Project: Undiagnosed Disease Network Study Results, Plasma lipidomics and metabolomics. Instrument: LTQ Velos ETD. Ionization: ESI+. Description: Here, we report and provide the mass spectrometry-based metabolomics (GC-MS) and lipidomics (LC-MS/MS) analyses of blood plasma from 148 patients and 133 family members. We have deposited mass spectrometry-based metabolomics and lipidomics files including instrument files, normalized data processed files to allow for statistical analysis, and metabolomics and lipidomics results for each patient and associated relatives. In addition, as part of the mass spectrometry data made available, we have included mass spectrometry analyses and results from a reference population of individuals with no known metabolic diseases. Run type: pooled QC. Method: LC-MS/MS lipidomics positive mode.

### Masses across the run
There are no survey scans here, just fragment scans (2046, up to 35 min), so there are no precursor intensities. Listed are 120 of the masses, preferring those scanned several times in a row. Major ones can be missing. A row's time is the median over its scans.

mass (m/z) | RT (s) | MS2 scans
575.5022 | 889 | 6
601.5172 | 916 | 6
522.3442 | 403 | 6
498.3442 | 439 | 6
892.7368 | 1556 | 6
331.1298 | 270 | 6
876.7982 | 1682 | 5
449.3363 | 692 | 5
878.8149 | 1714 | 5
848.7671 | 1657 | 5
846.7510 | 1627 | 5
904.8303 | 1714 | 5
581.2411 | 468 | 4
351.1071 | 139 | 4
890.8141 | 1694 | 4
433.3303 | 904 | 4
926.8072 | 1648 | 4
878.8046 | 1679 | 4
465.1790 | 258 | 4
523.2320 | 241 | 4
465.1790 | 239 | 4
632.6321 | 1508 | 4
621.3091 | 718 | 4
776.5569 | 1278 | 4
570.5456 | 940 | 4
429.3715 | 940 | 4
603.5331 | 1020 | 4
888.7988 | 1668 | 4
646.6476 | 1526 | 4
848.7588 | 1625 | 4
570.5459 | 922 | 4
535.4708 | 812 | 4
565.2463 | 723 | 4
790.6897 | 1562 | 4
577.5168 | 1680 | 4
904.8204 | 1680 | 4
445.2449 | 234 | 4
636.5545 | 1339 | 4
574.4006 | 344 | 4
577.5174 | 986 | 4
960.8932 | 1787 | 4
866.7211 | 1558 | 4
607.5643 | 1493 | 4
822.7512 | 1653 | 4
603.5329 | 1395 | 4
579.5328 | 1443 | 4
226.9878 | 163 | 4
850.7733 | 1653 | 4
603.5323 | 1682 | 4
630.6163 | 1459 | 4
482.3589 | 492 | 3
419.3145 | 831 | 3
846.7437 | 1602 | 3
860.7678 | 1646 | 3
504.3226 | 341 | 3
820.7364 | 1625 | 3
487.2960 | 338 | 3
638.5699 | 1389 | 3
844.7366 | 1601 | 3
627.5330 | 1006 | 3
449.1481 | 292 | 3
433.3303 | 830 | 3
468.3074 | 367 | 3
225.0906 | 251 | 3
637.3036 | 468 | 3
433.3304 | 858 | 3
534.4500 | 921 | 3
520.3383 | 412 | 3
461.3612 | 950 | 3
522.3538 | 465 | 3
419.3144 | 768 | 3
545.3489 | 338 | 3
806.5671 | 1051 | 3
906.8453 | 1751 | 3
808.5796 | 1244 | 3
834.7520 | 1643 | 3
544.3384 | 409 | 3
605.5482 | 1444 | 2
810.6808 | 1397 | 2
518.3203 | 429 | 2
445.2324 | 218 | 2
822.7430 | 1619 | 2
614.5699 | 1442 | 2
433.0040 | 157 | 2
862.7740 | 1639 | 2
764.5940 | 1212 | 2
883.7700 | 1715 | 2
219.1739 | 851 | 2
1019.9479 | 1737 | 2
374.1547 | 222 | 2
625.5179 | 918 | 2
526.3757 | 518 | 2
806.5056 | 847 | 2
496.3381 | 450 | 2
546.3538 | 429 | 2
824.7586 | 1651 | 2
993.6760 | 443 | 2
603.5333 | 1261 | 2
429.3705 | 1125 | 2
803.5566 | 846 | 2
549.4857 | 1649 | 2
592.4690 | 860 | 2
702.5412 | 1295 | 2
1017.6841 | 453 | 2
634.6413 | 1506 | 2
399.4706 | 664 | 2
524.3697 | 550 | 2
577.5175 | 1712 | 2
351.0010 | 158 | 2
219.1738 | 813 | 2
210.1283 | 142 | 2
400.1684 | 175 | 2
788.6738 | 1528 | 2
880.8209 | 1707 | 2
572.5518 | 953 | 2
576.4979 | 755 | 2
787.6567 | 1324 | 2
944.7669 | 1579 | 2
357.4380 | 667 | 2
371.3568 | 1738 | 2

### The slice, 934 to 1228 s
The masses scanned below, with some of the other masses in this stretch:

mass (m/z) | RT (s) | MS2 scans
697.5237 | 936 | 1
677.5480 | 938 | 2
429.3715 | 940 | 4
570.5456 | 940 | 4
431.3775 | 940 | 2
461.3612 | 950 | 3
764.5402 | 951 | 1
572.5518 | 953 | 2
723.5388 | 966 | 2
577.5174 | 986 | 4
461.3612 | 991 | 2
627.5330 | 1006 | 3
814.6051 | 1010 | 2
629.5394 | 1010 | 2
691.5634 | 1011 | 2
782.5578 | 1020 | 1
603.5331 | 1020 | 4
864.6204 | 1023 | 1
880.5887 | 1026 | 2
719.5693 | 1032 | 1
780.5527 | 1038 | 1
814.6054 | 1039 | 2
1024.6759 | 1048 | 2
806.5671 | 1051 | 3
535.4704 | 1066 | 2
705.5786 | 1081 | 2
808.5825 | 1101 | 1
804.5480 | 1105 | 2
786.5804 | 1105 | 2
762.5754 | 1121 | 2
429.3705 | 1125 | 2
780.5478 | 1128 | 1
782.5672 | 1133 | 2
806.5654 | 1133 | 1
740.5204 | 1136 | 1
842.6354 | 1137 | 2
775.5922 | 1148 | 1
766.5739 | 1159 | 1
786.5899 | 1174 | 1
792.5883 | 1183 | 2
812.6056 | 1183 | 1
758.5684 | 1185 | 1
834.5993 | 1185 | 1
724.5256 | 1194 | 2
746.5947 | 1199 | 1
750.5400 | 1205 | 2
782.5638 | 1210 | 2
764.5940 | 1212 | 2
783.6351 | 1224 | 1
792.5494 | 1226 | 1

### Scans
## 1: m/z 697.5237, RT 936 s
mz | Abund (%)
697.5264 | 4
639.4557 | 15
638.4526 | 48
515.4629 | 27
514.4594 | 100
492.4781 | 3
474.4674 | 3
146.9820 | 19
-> [M+Na]+ of SM 32:1;O2, C37H75N2O6P.
Assigned peaks:
  697.5264 = C37H75N2NaO6P+ (precursor)
  638.4526 = C34H66NNaO6P+ (C3H9N lost)
  514.4594 = C32H61NNaO2+
  146.9820 = C2H5NaO4P+

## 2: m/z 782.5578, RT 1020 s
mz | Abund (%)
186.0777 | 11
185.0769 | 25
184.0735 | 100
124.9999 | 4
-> Tentatively the lipid PC 36:5 (C44H78NO8P, [M+H]+). The selected precursor is its M+2 isotope peak.

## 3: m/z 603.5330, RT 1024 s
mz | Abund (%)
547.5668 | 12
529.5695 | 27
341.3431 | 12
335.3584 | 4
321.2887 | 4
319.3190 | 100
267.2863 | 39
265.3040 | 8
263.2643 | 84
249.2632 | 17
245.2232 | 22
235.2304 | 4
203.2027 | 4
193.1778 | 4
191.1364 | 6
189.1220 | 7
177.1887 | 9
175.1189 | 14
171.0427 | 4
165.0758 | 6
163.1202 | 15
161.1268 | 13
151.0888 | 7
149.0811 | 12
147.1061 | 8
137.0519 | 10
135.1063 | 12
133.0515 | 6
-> Best ion formula, uncertain: C39H71O4+. Some main peaks are unassigned, so the spectrum may be mixed.

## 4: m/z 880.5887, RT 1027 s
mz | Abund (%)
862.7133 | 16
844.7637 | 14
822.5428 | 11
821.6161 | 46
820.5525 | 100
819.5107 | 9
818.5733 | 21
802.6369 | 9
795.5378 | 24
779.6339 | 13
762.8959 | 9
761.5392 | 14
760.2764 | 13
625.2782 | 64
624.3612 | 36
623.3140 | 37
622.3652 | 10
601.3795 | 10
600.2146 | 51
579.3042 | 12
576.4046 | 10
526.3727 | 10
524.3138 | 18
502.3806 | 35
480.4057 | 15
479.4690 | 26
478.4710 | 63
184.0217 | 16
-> Best ion formula, uncertain: C45H87NO13P+. This scan alone may not settle the call.

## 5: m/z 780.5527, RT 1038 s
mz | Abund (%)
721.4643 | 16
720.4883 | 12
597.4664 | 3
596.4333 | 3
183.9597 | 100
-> Best ion formula, uncertain: C44H79NO8P+. This scan alone may not settle the call. Some main peaks are unassigned, so the spectrum may be mixed.

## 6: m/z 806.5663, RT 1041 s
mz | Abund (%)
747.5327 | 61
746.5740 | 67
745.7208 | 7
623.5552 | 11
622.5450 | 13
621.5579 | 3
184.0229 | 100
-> Best ion formula, uncertain: C46H81NO8P+. This scan alone may not settle the call.

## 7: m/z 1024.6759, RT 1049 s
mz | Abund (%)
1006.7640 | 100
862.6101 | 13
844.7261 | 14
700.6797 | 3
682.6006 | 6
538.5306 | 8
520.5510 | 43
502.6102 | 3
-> Best ion formula, uncertain: C52H98NO18+. This scan alone may not settle the call. Some main peaks are unassigned, so the spectrum may be mixed.

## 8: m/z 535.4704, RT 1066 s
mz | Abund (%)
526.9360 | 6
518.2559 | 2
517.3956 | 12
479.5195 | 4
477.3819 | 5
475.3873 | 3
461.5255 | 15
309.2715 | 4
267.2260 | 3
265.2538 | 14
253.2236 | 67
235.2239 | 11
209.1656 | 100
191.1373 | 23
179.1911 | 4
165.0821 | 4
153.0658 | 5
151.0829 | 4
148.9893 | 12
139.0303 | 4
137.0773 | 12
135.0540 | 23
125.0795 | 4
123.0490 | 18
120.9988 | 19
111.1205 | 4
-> The ion is C34H63O4+. This scan alone may not settle the call. Some main peaks are unassigned, so the spectrum may be mixed.

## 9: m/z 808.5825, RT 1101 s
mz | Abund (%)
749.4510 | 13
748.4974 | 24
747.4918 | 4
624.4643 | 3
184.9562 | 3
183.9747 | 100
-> Best ion formula, uncertain: C46H83NO8P+. Some main peaks are unassigned, so the spectrum may be mixed.

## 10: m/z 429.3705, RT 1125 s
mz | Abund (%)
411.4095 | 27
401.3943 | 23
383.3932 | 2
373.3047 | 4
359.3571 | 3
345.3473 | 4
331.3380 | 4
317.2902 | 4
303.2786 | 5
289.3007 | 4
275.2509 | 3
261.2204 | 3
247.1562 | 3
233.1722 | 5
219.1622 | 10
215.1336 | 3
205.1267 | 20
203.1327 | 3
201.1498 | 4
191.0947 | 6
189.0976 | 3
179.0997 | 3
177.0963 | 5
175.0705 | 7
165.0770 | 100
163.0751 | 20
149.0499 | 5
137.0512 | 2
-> Best ion formula, uncertain: C29H49O2+. This scan alone may not settle the call. Some main peaks are unassigned, so the spectrum may be mixed.

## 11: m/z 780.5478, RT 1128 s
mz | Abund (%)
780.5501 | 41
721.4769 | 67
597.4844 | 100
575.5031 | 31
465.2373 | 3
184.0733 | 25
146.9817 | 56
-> Ion C42H80NNaO8P+, likely [M+Na]+ of C42H80NO8P; structure open. Class: Glycerophospholipids.
Assigned peaks:
  780.5501 = C42H80NNaO8P+ (precursor)
  721.4769 = C39H71NaO8P+ (C3H9N lost)
  575.5031 = C37H67O4+
  146.9817 = C2H5NaO4P+

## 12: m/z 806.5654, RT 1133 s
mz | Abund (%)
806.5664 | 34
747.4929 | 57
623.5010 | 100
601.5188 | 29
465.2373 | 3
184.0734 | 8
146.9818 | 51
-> Probably PC 36:3, C44H82NO8P, as [M+Na]+.
Assigned peaks:
  806.5664 = C44H82NNaO8P+ (precursor)
  747.4929 = C41H73NaO8P+ (C3H9N lost)
  601.5188 = C39H69O4+
  146.9818 = C2H5NaO4P+

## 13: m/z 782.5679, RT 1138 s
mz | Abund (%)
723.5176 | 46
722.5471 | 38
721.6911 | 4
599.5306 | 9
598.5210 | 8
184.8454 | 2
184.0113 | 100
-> Best ion formula, uncertain: C44H81NO8P+.

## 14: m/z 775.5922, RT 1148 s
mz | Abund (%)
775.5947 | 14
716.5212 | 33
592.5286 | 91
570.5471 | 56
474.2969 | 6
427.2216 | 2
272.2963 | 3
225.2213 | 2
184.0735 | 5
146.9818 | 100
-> Best ion formula, uncertain: C42H84N2O8P+. This scan alone may not settle the call.
Assigned peaks:
  775.5947 = C42H84N2O8P+ (precursor)
  716.5212 = C39H75NO8P+ (C3H9N lost)
  592.5286 = C37H70NO4+
  570.5471 = C38H70N2O+•
  474.2969 = C24H45NO6P+
  184.0735 = C5H15NO4P+

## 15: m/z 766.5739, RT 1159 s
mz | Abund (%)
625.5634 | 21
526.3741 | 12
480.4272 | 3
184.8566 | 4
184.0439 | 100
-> Best ion formula, uncertain: C44H81NO7P+. This scan alone may not settle the call.

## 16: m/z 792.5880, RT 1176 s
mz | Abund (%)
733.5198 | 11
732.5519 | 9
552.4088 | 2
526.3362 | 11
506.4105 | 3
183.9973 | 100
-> Best ion formula, uncertain: C46H83NO7P+. This scan alone may not settle the call. Some main peaks are unassigned, so the spectrum may be mixed.

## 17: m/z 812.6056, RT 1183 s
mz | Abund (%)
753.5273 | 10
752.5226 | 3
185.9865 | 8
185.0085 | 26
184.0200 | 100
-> Best ion formula, uncertain: C46H85NO8P+. The selected precursor is its M+2 isotope peak.

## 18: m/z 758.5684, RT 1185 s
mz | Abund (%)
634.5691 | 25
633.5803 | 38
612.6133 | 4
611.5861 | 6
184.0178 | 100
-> Best ion formula, uncertain: C42H81NO8P+. This scan alone may not settle the call. Some main peaks are unassigned, so the spectrum may be mixed.

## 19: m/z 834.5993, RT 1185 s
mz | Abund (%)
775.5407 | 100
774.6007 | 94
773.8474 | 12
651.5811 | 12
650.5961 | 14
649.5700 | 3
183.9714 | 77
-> Best ion formula, uncertain: C48H85NO8P+. This scan alone may not settle the call. Some main peaks are unassigned, so the spectrum may be mixed.

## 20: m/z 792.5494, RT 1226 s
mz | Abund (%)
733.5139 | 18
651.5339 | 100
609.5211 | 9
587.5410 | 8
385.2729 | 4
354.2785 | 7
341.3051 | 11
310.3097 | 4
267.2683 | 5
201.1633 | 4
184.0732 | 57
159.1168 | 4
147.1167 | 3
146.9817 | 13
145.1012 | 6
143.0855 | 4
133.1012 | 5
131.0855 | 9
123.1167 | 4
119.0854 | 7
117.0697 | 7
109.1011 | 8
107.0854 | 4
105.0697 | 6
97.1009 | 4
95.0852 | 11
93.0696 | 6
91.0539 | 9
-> The ion is C45H79NO8P+. Class: Glycerophospholipids.
Assigned peaks:
  733.5139 = C43H74O7P+ (C2H5NO lost)
  651.5339 = C43H71O4+
  587.5410 = C39H71O3+
  354.2785 = C24H36NO+
  341.3051 = C21H41O3+
  267.2683 = C18H35O+
  184.0732 = C5H15NO4P+
  145.1012 = C11H13+
  143.0855 = C11H11+
  133.1012 = C10H13+
  131.0855 = C10H11+
  119.0854 = C9H11+
  117.0697 = C9H9+
  109.1011 = C8H13+
  107.0854 = C8H11+
  105.0697 = C8H9+
  97.1009 = C7H13+
  95.0852 = C7H11+
  93.0696 = C7H9+
  91.0539 = C7H7+

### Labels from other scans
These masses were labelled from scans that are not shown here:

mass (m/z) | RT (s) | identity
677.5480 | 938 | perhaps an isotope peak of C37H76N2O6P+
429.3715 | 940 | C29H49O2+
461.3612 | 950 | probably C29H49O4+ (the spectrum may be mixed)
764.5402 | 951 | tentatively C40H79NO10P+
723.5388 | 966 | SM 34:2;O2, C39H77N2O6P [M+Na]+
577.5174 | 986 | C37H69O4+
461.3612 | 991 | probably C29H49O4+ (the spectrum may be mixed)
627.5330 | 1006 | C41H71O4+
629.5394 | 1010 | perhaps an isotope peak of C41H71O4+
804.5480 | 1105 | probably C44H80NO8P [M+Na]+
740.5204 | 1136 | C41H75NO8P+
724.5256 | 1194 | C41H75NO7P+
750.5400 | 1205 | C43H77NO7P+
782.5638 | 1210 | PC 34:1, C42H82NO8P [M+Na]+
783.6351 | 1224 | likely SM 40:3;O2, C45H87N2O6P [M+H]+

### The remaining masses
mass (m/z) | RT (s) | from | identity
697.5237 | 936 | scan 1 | SM 32:1;O2, C37H75N2O6P [M+Na]+
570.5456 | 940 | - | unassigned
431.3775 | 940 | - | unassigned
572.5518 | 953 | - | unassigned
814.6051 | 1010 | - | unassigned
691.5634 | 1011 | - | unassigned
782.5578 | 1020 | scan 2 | perhaps an isotope peak of C44H79NO8P+
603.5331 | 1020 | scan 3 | tentatively C39H71O4+ (the spectrum may be mixed)
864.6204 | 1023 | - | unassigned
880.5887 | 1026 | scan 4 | tentatively C45H87NO13P+
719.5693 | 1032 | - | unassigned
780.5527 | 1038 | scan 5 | tentatively C44H79NO8P+ (the spectrum may be mixed)
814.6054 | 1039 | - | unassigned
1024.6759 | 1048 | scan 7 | tentatively C52H98NO18+ (the spectrum may be mixed)
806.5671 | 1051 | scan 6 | tentatively C46H81NO8P+
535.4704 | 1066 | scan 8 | probably C34H63O4+ (the spectrum may be mixed)
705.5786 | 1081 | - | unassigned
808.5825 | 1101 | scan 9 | tentatively C46H83NO8P+ (the spectrum may be mixed)
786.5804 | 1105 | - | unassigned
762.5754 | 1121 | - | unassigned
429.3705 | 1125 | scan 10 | tentatively C29H49O2+ (the spectrum may be mixed)
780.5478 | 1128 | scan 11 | probably C42H80NO8P [M+Na]+
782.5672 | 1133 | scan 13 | tentatively C44H81NO8P+
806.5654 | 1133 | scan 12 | likely PC 36:3, C44H82NO8P [M+Na]+
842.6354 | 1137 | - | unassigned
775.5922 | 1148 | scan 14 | tentatively C42H84N2O8P+
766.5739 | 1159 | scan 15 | tentatively C44H81NO7P+
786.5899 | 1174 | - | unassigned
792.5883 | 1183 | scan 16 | tentatively C46H83NO7P+ (the spectrum may be mixed)
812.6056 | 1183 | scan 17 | perhaps an isotope peak of C46H85NO8P+
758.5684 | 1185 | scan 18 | tentatively C42H81NO8P+ (the spectrum may be mixed)
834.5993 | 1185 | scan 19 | tentatively C48H85NO8P+ (the spectrum may be mixed)
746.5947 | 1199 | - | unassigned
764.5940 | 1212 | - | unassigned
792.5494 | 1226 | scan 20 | C45H79NO8P+